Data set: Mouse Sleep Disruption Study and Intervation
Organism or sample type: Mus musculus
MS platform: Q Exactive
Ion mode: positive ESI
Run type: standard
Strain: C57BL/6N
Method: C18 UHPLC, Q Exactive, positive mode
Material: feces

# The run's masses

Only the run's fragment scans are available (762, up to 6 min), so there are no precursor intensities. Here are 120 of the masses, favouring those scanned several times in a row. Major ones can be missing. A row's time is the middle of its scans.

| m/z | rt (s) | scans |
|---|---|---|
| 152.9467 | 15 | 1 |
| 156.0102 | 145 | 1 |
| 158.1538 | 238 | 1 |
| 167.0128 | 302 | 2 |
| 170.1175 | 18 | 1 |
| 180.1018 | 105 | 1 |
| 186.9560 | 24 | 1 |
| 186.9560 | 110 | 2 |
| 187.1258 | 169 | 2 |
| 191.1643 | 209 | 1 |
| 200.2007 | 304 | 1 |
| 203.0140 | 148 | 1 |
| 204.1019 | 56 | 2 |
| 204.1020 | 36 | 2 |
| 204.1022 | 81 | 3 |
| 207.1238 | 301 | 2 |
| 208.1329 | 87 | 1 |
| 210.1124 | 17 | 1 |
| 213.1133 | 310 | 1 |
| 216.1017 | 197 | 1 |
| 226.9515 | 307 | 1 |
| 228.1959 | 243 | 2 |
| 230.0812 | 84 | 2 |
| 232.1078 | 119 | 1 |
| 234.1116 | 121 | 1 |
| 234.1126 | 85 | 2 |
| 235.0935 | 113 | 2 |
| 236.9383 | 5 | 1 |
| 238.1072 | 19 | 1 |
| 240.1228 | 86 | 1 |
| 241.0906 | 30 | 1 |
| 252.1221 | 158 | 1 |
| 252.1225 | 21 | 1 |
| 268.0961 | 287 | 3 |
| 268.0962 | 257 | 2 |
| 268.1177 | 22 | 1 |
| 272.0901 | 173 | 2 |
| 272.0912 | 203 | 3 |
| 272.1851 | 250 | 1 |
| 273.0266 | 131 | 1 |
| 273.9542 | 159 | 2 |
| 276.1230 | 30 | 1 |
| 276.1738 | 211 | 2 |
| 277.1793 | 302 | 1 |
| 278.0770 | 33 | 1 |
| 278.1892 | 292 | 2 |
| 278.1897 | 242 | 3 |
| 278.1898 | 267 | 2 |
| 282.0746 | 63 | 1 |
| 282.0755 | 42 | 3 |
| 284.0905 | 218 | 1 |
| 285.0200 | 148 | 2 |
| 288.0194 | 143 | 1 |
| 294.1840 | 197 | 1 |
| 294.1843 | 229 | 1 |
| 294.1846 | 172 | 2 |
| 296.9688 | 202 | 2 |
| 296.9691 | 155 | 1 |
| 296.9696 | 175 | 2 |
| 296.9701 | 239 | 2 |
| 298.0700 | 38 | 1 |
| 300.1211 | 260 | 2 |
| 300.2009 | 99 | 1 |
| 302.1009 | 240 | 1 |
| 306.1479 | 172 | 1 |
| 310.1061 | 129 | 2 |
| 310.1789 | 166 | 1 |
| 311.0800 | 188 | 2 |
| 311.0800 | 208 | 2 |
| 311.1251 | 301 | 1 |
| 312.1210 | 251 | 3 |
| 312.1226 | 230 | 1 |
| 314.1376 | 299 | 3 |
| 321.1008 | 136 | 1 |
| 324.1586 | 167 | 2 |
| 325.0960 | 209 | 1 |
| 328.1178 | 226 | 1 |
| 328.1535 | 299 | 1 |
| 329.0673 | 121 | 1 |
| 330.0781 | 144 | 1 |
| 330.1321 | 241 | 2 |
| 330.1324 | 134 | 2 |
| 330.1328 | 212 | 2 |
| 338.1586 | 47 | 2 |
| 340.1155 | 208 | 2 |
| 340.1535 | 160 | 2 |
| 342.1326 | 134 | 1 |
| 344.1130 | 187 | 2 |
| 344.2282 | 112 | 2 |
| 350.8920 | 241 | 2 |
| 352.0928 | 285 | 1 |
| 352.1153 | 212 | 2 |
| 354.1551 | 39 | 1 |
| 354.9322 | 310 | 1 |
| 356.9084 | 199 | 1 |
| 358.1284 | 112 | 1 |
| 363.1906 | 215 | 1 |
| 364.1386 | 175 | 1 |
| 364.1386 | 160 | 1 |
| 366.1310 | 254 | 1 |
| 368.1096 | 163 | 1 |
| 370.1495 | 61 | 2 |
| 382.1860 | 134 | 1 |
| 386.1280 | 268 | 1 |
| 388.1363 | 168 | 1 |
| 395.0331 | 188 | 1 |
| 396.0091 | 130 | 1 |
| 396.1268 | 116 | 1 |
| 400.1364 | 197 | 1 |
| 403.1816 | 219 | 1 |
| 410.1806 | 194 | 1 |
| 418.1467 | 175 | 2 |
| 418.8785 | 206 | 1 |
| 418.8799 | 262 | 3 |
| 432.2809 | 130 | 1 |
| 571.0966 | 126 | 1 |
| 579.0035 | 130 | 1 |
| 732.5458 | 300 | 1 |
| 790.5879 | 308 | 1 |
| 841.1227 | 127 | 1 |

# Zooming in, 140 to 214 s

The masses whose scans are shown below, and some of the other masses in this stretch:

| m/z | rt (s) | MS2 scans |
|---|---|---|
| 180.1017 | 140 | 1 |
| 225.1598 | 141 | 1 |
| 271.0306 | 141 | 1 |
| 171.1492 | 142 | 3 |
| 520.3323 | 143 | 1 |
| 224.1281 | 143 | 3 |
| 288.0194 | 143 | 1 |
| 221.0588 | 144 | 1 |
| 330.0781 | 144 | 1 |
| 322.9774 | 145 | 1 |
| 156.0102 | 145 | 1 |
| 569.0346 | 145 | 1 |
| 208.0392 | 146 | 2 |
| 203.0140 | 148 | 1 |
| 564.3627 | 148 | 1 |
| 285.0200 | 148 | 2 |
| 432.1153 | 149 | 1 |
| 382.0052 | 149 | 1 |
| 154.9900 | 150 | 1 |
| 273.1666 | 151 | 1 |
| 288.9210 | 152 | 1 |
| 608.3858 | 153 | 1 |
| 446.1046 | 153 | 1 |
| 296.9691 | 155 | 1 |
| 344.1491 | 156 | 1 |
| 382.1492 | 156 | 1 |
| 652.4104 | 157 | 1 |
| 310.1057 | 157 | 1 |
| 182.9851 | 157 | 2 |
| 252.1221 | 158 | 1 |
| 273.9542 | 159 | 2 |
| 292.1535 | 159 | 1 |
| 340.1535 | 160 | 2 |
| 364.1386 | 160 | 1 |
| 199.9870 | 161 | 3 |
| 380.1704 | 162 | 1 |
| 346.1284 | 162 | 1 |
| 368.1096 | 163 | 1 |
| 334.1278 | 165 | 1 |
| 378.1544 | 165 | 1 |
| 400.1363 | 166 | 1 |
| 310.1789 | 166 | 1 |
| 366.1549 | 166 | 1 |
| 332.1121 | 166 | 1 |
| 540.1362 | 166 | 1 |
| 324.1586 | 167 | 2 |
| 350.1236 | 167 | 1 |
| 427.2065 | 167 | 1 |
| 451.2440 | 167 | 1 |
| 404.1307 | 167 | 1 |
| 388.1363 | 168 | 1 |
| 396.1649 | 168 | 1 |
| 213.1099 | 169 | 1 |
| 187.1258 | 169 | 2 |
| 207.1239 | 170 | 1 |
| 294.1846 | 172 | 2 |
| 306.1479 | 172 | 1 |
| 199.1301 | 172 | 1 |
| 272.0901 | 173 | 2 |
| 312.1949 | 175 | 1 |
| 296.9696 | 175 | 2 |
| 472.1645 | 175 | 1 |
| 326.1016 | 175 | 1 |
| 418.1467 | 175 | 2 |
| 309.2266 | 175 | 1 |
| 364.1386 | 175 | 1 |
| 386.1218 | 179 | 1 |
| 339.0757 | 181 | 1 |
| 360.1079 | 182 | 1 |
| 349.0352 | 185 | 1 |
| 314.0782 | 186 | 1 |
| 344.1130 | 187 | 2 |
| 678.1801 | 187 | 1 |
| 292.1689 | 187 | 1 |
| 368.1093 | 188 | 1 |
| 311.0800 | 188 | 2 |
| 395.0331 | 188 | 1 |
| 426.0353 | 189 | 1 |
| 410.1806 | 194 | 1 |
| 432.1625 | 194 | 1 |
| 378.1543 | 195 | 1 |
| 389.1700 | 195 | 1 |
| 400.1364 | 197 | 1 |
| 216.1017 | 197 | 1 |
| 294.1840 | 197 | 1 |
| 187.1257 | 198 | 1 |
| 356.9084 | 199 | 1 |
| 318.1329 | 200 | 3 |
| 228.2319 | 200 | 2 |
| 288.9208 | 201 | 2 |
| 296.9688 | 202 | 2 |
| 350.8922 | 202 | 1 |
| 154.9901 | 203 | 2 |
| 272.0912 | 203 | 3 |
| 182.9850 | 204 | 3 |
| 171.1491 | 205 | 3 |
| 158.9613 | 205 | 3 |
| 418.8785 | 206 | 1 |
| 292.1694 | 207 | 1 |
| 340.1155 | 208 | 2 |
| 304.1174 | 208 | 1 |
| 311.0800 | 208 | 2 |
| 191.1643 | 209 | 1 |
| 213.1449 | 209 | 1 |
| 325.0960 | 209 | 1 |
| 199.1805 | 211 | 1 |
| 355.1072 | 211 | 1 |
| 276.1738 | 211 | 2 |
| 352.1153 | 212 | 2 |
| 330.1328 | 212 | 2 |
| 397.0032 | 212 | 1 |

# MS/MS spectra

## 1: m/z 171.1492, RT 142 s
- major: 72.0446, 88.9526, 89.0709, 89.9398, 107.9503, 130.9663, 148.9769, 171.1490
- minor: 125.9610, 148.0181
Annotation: Tentative composition C9H19N2O+. Much of the strong signal is not assigned to this ion.

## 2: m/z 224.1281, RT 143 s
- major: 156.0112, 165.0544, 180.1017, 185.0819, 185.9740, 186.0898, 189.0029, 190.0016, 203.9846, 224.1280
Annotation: Composition C12H18NO3+; not identified further. This scan alone may not settle the call.

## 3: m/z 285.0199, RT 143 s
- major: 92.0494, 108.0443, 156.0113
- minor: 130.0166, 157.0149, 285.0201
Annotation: C10H9ClN4O2S, seen as [M+H]+. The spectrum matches Sulfachloropyridazine, Nc1ccc(S(=O)(=O)Nc2ccc(Cl)nn2)cc1 (MSI level 2). The isomer Sulfaclozine (Nc1ccc(S(=O)(=O)Nc2cncc(Cl)n2)cc1) fits about as well. Belongs to Benzenoids > Benzene and substituted derivatives.
Peak assignments: 285.0201: C10H10ClN4O2S+ (precursor) | 156.0113: C6H6NO2S+ | 130.0166: C4H5ClN3+ | 108.0443: C6H6NO+ | 92.0494: C6H6N+

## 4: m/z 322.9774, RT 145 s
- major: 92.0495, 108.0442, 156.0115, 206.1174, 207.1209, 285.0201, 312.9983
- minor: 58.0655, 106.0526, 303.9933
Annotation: Comes out with scan 3, and together they fit one molecule, C10H9ClN4O2S, as [M+H]+ there and [M+K]+ here. That would make the ion C10H9ClKN4O2S+.

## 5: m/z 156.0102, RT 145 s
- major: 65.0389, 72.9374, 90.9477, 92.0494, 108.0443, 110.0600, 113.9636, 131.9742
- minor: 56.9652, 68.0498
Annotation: Ion C6H6NO2S+, likely [M+H]+ of C6H5NO2S; structure open. Confidence 0.85.
Peak assignments: 113.9636: C3NO2S+ | 108.0443: C6H6NO+ | 92.0494: C6H6N+ | 68.0498: C4H6N+ | 65.0389: C5H5+

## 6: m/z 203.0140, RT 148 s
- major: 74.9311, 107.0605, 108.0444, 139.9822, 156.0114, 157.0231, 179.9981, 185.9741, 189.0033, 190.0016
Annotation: No annotation.

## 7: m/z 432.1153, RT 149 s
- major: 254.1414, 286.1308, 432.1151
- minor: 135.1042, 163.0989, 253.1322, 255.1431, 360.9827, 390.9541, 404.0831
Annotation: Mass differences fit C2H4 to 404.0831.

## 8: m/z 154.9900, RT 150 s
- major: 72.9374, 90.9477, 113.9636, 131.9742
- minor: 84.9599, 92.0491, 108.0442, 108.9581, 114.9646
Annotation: Likely inorganic or metal-containing ion. Confidence 0.80.

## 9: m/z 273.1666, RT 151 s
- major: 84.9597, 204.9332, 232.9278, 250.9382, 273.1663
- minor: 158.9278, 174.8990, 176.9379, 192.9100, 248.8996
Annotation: Likely inorganic or metal-containing ion. Confidence 0.80.

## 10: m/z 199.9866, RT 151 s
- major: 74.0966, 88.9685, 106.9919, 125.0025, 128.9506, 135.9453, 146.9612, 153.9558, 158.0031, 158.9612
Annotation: Likely inorganic or metal-containing ion. Confidence 0.80.

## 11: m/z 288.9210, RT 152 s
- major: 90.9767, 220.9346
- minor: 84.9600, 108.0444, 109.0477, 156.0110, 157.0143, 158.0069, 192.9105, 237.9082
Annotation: Likely inorganic or metal-containing ion. This scan alone may not settle the call. Confidence 0.76.

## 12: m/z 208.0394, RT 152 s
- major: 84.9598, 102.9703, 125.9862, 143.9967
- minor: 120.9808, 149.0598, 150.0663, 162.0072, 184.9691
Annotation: Likely calcium adduct ion: CaC7H10N3O2+. Confidence 0.80.

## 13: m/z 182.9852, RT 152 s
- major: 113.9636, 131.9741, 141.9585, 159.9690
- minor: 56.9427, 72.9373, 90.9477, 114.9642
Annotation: Likely inorganic or metal-containing ion. Confidence 0.80.

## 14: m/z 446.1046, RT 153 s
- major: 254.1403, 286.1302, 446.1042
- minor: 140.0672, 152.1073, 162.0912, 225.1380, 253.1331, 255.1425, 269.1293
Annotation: Formula candidates: C17H24N3O7S2+ 0.10.

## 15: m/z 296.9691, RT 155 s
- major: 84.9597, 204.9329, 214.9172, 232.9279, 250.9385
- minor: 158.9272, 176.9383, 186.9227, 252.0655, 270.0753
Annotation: Likely inorganic or metal-containing ion. Confidence 0.80.

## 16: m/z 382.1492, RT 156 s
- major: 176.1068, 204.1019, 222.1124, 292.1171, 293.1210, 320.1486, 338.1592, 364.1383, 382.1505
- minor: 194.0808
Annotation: Ion C18H24NO8+, likely [M+H]+ of C18H23NO8; structure open. Confidence 0.87.
Peak assignments: 382.1505: C18H24NO8+ (precursor) | 364.1383: C18H22NO7+ | 338.1592: C17H24NO6+ | 320.1486: C17H22NO5+ | 292.1171: C15H18NO5+ | 222.1124: C12H16NO3+ | 204.1019: C12H14NO2+ | 194.0808: C10H12NO3+ | 176.1068: C11H14NO+

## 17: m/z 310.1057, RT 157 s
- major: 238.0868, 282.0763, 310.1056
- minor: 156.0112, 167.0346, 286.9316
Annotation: Formula candidates: C10H20N3O6S+ 0.09.

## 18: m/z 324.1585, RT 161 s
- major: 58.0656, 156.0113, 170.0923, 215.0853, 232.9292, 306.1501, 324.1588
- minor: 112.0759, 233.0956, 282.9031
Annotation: Ion C20H22NO3+, likely [M+H]+ of C20H21NO3; structure open. Confidence 0.76.
Peak assignments: 324.1588: C20H22NO3+ (precursor) | 306.1501: C20H20NO2+ | 233.0956: C17H13O+ | 215.0853: C17H11+ | 112.0759: C6H10NO+ | 58.0656: C3H8N+

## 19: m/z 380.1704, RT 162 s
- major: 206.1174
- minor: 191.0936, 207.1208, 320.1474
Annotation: Ion C19H26NO7+, likely [M+H]+ of C19H25NO7; structure open. Confidence 0.77.
Peak assignments: 206.1174: C12H16NO2+ | 191.0936: C11H13NO2+•

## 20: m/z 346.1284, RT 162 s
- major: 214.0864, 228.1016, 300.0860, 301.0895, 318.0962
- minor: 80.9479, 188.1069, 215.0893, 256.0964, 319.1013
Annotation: Ion C18H20NO6+, likely [M+H]+ of C18H19NO6; structure open. This scan alone may not settle the call. Confidence 0.82.
Peak assignments: 318.0962: C16H16NO6+ | 300.0860: C16H14NO5+ | 256.0964: C15H14NO3+ | 228.1016: C14H14NO2+ | 214.0864: C13H12NO2+ | 188.1069: C12H14NO+

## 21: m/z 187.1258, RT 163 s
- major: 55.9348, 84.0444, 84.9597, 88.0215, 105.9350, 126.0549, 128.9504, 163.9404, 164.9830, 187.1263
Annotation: Tentative composition C9H19N2S+. This spectrum alone may not be enough to confirm it. Much of the strong signal is not assigned to this ion.

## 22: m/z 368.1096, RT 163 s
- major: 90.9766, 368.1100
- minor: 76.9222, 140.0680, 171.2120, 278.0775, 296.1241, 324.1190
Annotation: Appears at about the same time as scan 20, and the two masses fit one molecule, C18H19NO6, as [M+H]+ there and [M+Na]+ here. The ion is then C18H19NNaO6+.

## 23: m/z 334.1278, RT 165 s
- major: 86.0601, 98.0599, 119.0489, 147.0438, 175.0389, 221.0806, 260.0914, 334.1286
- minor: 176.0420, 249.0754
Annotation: Ion C17H20NO6+, likely [M+H]+ of C17H19NO6; structure open. Confidence 0.87.
Peak assignments: 334.1286: C17H20NO6+ (precursor) | 260.0914: C14H14NO4+ | 249.0754: C13H13O5+ | 221.0806: C12H13O4+ | 175.0389: C10H7O3+ | 147.0438: C9H7O2+ | 119.0489: C8H7O+ | 98.0599: C5H8NO+ | 86.0601: C4H8NO+

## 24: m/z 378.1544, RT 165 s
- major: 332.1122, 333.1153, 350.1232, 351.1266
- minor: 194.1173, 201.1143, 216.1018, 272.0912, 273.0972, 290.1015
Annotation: Tentative composition C19H24NO7+. Confidence 0.75.
Peak assignments: 350.1232: C17H20NO7+ | 332.1122: C17H18NO6+ | 290.1015: C15H16NO5+ | 272.0912: C15H14NO4+ | 216.1018: C13H14NO2+ | 194.1173: C11H16NO2+

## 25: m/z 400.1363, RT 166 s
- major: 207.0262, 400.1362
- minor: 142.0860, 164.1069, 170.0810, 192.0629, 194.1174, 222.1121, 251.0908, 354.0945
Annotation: Tentative composition C19H23NNaO7+. This ion alone may not settle the call. Confidence 0.74.
Peak assignments: 400.1362: C19H23NNaO7+ (precursor) | 354.0945: C17H17NNaO6+ | 251.0908: C13H15O5+ | 222.1121: C12H16NO3+ | 207.0262: C8H8NaO5+ | 194.1174: C11H16NO2+ | 192.0629: C8H11NNaO3+ | 170.0810: C8H12NO3+ | 164.1069: C10H14NO+ | 142.0860: C7H12NO2+

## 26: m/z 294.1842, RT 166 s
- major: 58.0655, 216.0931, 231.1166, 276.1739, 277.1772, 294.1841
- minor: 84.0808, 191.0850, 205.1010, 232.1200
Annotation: Likely E-10-Hydroxyamitriptyline, CN(C)CCC=C1c2ccccc2CC(O)c2ccccc21 (C20H23NO, [M+H]+). Confidence 0.73. Class: Dibenzocycloheptenes.
Candidates for C20H23NO [M+H]+, with the chance of each: E-10-Hydroxyamitriptyline, CN(C)CCC=C1c2ccccc2CC(O)c2ccccc21 (0.73) | CN(C)CCCC1(O)c2ccccc2C=Cc2ccccc21 (0.05) | something else (0.22)
Peak assignments: 294.1841: C20H24NO+ (precursor) | 276.1739: C20H22N+ | 231.1166: C18H15+ | 216.0931: C17H12+• | 205.1010: C16H13+ | 191.0850: C15H11+ | 84.0808: C5H10N+ | 58.0655: C3H8N+ dimethyliminium

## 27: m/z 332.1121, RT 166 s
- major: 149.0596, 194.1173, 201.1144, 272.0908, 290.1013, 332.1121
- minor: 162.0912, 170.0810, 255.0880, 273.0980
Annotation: Tentative composition C17H18NO6+. Confidence 0.78.
Peak assignments: 332.1121: C17H18NO6+ (precursor) | 290.1013: C15H16NO5+ | 273.0980: C15H15NO4+• | 272.0908: C15H14NO4+ | 255.0880: C15H13NO3+• | 201.1144: C13H15NO+• | 170.0810: C8H12NO3+ | 162.0912: C10H12NO+ | 149.0596: C9H9O2+

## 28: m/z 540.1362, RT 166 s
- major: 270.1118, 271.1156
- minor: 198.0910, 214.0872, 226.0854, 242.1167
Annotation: Formula candidates: C23H26NO14+ 0.37.

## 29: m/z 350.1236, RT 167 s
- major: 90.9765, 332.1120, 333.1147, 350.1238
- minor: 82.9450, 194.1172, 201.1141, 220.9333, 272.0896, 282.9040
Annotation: Tentative composition C17H20NO7+. This ion alone may not settle the call. Confidence 0.70.
Peak assignments: 350.1238: C17H20NO7+ (precursor) | 332.1120: C17H18NO6+ | 194.1172: C11H16NO2+

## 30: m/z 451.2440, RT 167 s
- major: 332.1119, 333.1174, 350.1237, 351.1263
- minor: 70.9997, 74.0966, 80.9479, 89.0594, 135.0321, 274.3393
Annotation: Not annotated.

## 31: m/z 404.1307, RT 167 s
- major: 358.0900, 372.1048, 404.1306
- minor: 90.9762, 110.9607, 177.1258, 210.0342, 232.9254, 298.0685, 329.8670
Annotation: Mass differences fit CH4O to 372.1048, C2H6O to 358.0900. Formula candidates: C18H23NNaO8+ 0.12.

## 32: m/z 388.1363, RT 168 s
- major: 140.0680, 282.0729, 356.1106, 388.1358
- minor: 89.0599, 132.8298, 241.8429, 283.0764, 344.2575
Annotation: Ion C18H23NNaO7+, likely [M+Na]+ of C18H23NO7; structure open. This ion alone may not settle the call. Confidence 0.87.
Peak assignments: 388.1358: C18H23NNaO7+ (precursor) | 356.1106: C17H19NNaO6+ | 282.0729: C14H13NNaO4+ | 140.0680: C5H11NNaO2+ | 89.0599: C4H9O2+

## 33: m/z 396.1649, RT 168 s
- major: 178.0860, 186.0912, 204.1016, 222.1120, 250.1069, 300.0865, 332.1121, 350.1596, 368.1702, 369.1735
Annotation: Ion C19H26NO8+, likely [M+H]+ of C19H25NO8; structure open. Confidence 0.89.
Peak assignments: 368.1702: C18H26NO7+ | 350.1596: C18H24NO6+ | 332.1121: C17H18NO6+ | 300.0865: C16H14NO5+ | 250.1069: C13H16NO4+ | 222.1120: C12H16NO3+ | 204.1016: C12H14NO2+ | 186.0912: C12H12NO+ | 178.0860: C10H12NO2+

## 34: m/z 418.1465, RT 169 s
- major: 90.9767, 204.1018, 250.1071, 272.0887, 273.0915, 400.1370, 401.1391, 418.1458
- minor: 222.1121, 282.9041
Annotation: Ion C19H25NNaO8+, likely [M+Na]+ of C19H25NO8; structure open. This ion alone may not settle the call. Confidence 0.82.
Peak assignments: 418.1458: C19H25NNaO8+ (precursor) | 400.1370: C19H23NNaO7+ | 272.0887: C13H15NNaO4+ | 250.1071: C13H16NO4+ | 222.1121: C12H16NO3+ | 204.1018: C12H14NO2+

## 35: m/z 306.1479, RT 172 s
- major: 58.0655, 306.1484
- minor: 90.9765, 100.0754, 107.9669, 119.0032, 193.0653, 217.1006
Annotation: Comes out with scan 18, and the two masses fit one molecule, C20H21NO3, as [M+H]+ there and [M+H-H2O]+ here. So this ion is probably C20H20NO2+.
Peak assignments: 306.1484: C20H20NO2+ (precursor) | 217.1006: C17H13+ | 193.0653: C14H9O+ | 58.0655: C3H8N+

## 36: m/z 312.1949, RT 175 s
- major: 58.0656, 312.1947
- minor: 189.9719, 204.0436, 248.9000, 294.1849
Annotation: Ion C20H26NO2+, likely [M+H]+ of C20H25NO2; structure open. Confidence 0.86.
Peak assignments: 312.1947: C20H26NO2+ (precursor) | 294.1849: C20H24NO+ | 58.0656: C3H8N+

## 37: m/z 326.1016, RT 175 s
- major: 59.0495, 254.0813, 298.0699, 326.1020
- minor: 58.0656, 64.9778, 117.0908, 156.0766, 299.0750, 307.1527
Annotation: Ion C18H16NO5+, likely [M+H]+ of C18H15NO5; structure open. Confidence 0.80.
Peak assignments: 326.1020: C18H16NO5+ (precursor) | 298.0699: C16H12NO5+ | 254.0813: C15H12NO3+ | 59.0495: C3H7O+ | 58.0656: C3H8N+

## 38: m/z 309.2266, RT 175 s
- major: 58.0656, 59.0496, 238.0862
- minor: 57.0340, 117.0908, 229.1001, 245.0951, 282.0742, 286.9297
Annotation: Ion C15H33O6+, likely [M+H]+ of C15H32O6; structure open. Confidence 0.73. Class: Organooxygen compounds. This scan alone may not settle the call.
Candidates for C15H32O6 [M+H]+, with the chance of each: PPG (5), CC(O)COC(C)COC(C)COC(C)COC(C)CO (0.21) | something else (0.79)
Peak assignments: 117.0908: C6H13O2+ | 59.0496: C3H7O+

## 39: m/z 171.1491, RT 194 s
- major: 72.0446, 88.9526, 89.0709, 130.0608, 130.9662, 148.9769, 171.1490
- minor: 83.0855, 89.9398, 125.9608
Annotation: Tentatively 3-Cyclohexyl-1,1-dimethylurea, CN(C)C(=O)NC1CCCCC1 (C9H18N2O, [M+H]+).

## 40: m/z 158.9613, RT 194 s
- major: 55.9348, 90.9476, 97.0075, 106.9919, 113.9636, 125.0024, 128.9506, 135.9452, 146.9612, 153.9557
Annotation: Likely salt cluster ion. Confidence 0.80.

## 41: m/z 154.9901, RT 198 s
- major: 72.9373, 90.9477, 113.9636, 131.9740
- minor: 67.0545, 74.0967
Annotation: Likely inorganic or metal-containing ion. Confidence 0.80.

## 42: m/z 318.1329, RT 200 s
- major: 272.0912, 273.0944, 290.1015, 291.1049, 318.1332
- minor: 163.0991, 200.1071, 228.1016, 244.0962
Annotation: Ion C17H20NO5+, likely [M+H]+ of C17H19NO5; structure open. Confidence 0.88.
Peak assignments: 318.1332: C17H20NO5+ (precursor) | 290.1015: C15H16NO5+ | 272.0912: C15H14NO4+ | 228.1016: C14H14NO2+ | 200.1071: C13H14NO+

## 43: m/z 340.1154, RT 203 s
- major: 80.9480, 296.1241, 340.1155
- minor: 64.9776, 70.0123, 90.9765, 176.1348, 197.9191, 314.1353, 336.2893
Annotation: Tentative composition C17H19NNaO5+.

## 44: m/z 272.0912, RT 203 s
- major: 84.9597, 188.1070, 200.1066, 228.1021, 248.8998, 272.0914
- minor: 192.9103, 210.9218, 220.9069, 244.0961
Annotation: Tentative composition C15H14NO4+. Confidence 0.77.
Peak assignments: 272.0914: C15H14NO4+ (precursor) | 244.0961: C14H14NO3+ | 228.1021: C14H14NO2+ | 200.1066: C13H14NO+ | 188.1070: C12H14NO+

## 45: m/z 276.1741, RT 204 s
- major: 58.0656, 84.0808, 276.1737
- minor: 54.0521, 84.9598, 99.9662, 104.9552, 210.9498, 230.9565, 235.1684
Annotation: Tentatively cyclobenzaprine, CN(C)CCC=C1c2ccccc2C=Cc2ccccc21 (C20H21N, [M+H]+). Confidence 0.53. Class: Dibenzocycloheptenes.
Candidates, with the chance of each: cyclobenzaprine, CN(C)CCC=C1c2ccccc2C=Cc2ccccc21 as [M+H]+ (0.53) | E-10-Hydroxyamitriptyline, CN(C)CCC=C1c2ccccc2CC(O)c2ccccc21 as [M+H-H2O]+ (0.12) | something else (0.35)
Peak assignments: 276.1737: C20H22N+ (precursor) | 84.0808: C5H10N+ | 58.0656: C3H8N+

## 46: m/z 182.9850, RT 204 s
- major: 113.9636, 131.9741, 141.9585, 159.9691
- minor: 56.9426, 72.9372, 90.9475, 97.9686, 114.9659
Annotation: Likely inorganic or metal-containing ion. Confidence 0.80.

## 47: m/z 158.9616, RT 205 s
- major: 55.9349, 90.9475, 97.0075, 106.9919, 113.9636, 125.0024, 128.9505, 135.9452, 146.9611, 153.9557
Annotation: Likely salt cluster ion. Confidence 0.80.

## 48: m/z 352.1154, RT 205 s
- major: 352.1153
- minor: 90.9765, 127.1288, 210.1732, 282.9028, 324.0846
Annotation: Composition C18H19NNaO5+; not identified further. This ion alone may not settle the call.

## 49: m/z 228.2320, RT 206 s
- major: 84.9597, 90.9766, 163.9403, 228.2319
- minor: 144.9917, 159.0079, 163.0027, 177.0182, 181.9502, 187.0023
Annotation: Tentative composition C14H30NO+. This spectrum alone may not be enough to confirm it. Much of the strong signal is not assigned to this ion.

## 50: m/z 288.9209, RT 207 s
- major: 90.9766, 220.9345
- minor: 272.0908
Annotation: Likely inorganic or metal-containing ion. This scan alone may not settle the call. Confidence 0.76.

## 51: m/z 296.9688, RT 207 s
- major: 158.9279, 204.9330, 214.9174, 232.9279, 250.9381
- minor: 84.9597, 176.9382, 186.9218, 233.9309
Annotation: Likely inorganic or metal-containing ion. Confidence 0.80.

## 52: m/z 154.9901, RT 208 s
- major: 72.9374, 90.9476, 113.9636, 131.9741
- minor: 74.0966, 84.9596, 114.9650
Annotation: Likely inorganic or metal-containing ion. Confidence 0.80.

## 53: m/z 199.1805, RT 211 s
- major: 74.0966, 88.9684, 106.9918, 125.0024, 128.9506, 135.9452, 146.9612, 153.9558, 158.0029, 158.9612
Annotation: Tentative composition C11H23N2O+. This spectrum alone may not be enough to confirm it. Much of the strong signal is not assigned to this ion.

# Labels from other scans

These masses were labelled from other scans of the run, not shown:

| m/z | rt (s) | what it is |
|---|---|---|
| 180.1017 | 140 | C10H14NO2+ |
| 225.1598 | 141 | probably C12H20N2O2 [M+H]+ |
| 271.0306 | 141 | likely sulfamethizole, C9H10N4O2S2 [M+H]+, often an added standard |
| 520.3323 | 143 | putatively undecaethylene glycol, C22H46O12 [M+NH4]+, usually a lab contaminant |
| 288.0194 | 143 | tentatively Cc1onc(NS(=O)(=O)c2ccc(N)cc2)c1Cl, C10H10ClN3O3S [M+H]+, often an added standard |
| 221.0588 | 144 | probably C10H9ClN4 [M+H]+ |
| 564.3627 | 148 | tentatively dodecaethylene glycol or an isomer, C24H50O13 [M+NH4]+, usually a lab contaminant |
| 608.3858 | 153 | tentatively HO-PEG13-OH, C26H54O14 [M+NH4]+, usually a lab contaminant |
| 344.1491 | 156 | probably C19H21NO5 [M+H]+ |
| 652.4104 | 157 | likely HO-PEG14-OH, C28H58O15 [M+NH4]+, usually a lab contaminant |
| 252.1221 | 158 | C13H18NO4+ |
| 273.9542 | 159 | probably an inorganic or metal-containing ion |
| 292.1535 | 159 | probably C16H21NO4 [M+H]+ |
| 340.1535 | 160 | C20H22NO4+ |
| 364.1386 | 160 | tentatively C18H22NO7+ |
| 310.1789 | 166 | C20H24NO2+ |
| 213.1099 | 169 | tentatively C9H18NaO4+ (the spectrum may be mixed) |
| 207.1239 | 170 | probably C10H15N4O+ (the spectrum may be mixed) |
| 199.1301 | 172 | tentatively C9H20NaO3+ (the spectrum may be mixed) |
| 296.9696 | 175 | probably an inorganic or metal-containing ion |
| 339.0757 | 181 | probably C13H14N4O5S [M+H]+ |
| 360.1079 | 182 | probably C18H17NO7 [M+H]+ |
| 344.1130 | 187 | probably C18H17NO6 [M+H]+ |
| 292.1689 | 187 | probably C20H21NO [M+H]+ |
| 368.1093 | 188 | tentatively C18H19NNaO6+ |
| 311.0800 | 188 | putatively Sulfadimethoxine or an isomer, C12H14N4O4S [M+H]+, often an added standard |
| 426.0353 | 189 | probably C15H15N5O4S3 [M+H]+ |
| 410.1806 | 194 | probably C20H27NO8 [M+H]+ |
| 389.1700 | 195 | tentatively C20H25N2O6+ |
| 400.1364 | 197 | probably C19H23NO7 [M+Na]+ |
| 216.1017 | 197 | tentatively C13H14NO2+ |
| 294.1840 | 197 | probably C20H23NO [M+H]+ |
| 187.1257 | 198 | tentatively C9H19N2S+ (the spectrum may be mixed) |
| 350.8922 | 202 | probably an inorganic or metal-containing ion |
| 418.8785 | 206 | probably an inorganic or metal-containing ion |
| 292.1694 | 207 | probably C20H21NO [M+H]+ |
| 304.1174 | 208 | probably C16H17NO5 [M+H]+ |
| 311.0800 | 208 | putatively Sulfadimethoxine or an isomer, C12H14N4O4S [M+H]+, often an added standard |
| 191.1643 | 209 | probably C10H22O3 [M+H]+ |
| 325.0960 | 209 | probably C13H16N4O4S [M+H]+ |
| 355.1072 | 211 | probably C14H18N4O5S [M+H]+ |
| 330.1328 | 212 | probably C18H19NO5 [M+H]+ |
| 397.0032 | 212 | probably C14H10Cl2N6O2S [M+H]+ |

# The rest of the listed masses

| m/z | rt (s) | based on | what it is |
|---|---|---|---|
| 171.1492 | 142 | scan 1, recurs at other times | tentatively C9H19N2O+ (the spectrum may be mixed) (perhaps background, or a peak's tail) |
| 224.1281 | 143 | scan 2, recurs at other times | probably C12H18NO3+ (perhaps background, or a peak's tail) |
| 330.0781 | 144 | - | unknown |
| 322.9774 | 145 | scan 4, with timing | probably [M+K]+ of the molecule that gives 285.0200 (putatively Sulfachloropyridazine or an isomer), often an added standard |
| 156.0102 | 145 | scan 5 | probably C6H5NO2S [M+H]+ |
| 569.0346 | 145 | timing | probably [2M+H]+ of the molecule that gives 285.0200 (putatively Sulfachloropyridazine or an isomer), often an added standard |
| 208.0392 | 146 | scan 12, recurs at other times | probably a calcium adduct ion (perhaps background, or a peak's tail) |
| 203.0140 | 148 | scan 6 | unknown |
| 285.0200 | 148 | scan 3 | putatively Sulfachloropyridazine or an isomer, C10H9ClN4O2S [M+H]+, often an added standard |
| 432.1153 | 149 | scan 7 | unknown |
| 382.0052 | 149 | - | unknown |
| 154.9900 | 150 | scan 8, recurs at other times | probably an inorganic or metal-containing ion (perhaps background, or a peak's tail) |
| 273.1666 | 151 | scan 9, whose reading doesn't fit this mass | unknown |
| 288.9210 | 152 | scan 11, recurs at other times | probably an inorganic or metal-containing ion (perhaps background, or a peak's tail) |
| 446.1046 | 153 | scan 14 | unknown |
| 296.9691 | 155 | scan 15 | probably an inorganic or metal-containing ion |
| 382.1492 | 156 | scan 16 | probably C18H23NO8 [M+H]+ |
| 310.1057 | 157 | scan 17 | unknown |
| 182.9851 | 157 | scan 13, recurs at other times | probably an inorganic or metal-containing ion (perhaps background, or a peak's tail) |
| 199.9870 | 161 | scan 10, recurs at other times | probably an inorganic or metal-containing ion (perhaps background, or a peak's tail) |
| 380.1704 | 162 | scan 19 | probably C19H25NO7 [M+H]+ |
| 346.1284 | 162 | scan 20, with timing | probably [M+H]+ of the molecule that gives 368.1096 (C18H19NO6) |
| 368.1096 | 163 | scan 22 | probably C18H19NO6 [M+Na]+ |
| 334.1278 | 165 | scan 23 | probably C17H19NO6 [M+H]+ |
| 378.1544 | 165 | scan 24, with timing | probably [M+H-H2O]+ of the molecule that gives 396.1649 (C19H25NO8) |
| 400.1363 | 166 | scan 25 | tentatively C19H23NNaO7+ |
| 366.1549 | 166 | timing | probably [M+H]+ of the molecule that gives 388.1363 (C18H23NO7) |
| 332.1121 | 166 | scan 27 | tentatively C17H18NO6+ |
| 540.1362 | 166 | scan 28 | unknown |
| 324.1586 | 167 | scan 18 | probably C20H21NO3 [M+H]+ |
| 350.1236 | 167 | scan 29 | tentatively C17H20NO7+ |
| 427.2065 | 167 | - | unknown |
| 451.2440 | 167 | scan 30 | unknown |
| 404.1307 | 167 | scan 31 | unknown |
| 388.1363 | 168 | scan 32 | probably C18H23NO7 [M+Na]+ |
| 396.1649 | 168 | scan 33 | probably C19H25NO8 [M+H]+ |
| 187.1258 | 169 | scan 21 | tentatively C9H19N2S+ (the spectrum may be mixed) |
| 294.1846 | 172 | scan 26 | likely E-10-Hydroxyamitriptyline, C20H23NO [M+H]+ |
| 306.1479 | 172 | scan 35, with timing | probably [M+H-H2O]+ of the molecule that gives 324.1586 (C20H21NO3) |
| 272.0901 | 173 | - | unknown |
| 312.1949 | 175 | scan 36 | probably C20H25NO2 [M+H]+ |
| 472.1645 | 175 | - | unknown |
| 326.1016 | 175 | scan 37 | probably C18H15NO5 [M+H]+ |
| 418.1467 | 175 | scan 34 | probably C19H25NO8 [M+Na]+ |
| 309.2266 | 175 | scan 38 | probably C15H32O6 [M+H]+ |
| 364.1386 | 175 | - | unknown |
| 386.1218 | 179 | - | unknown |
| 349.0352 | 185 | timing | probably [M+K]+ of the molecule that gives 311.0800 (putatively Sulfadimethoxine or an isomer), often an added standard |
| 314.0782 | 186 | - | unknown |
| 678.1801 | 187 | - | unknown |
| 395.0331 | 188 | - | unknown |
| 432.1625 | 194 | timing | probably [M+Na]+ of the molecule that gives 410.1806 (C20H27NO8) |
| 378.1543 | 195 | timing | probably [M+H]+ of the molecule that gives 400.1364 (C19H23NO7) |
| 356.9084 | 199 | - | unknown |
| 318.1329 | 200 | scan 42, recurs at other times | probably C17H19NO5 [M+H]+ (perhaps background, or a peak's tail) |
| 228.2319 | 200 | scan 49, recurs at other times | tentatively C14H30NO+ (the spectrum may be mixed) (perhaps background, or a peak's tail) |
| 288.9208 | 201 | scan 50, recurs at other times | probably an inorganic or metal-containing ion (perhaps background, or a peak's tail) |
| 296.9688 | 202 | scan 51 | probably an inorganic or metal-containing ion |
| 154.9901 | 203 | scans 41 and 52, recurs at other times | probably an inorganic or metal-containing ion (perhaps background, or a peak's tail) |
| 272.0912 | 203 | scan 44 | tentatively C15H14NO4+ |
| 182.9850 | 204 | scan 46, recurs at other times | probably an inorganic or metal-containing ion (perhaps background, or a peak's tail) |
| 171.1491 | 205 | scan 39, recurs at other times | tentatively 3-Cyclohexyl-1,1-dimethylurea, C9H18N2O [M+H]+ (perhaps background, or a peak's tail) |
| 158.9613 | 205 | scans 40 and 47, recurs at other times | probably a salt cluster ion (perhaps background, or a peak's tail) |
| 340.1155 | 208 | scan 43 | tentatively C17H19NNaO5+ |
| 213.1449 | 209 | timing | probably [M+Na]+ of the molecule that gives 191.1643 (C10H22O3) |
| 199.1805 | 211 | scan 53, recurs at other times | tentatively C11H23N2O+ (the spectrum may be mixed) (perhaps background, or a peak's tail) |
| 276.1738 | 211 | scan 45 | tentatively cyclobenzaprine, C20H21N [M+H]+ |
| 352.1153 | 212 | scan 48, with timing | probably [M+Na]+ of the molecule that gives 330.1328 (C18H19NO5) |

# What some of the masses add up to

- At 148 s, 3 masses probably come from one molecule, putatively Sulfachloropyridazine or an isomer (C10H9ClN4O2S), often an added standard: 285.0200 [M+H]+, 322.9774 [M+K]+ and 569.0346 [2M+H]+.
- At 163 s, 2 masses probably come from one molecule, C18H19NO6: 368.1096 [M+Na]+ and 346.1284 [M+H]+.
- At 167 s, 2 masses probably come from one molecule, C20H21NO3: 324.1586 [M+H]+ and 306.1479 [M+H-H2O]+.
- At 168 s, 2 masses probably come from one molecule, C18H23NO7: 388.1363 [M+Na]+ and 366.1549 [M+H]+.
- At 168 s, 2 masses probably come from one molecule, C19H25NO8: 396.1649 [M+H]+ and 378.1544 [M+H-H2O]+.
- At 188 s, 2 masses probably come from one molecule, putatively Sulfadimethoxine or an isomer (C12H14N4O4S), often an added standard: 311.0800 [M+H]+ and 349.0352 [M+K]+.
- At 194 s, 2 masses probably come from one molecule, C20H27NO8: 410.1806 [M+H]+ and 432.1625 [M+Na]+.
- At 197 s, 2 masses probably come from one molecule, C19H23NO7: 400.1364 [M+Na]+ and 378.1543 [M+H]+.
- At 209 s, 2 masses probably come from one molecule, C10H22O3: 191.1643 [M+H]+ and 213.1449 [M+Na]+.
- At 212 s, 2 masses probably come from one molecule, C18H19NO5: 330.1328 [M+H]+ and 352.1153 [M+Na]+.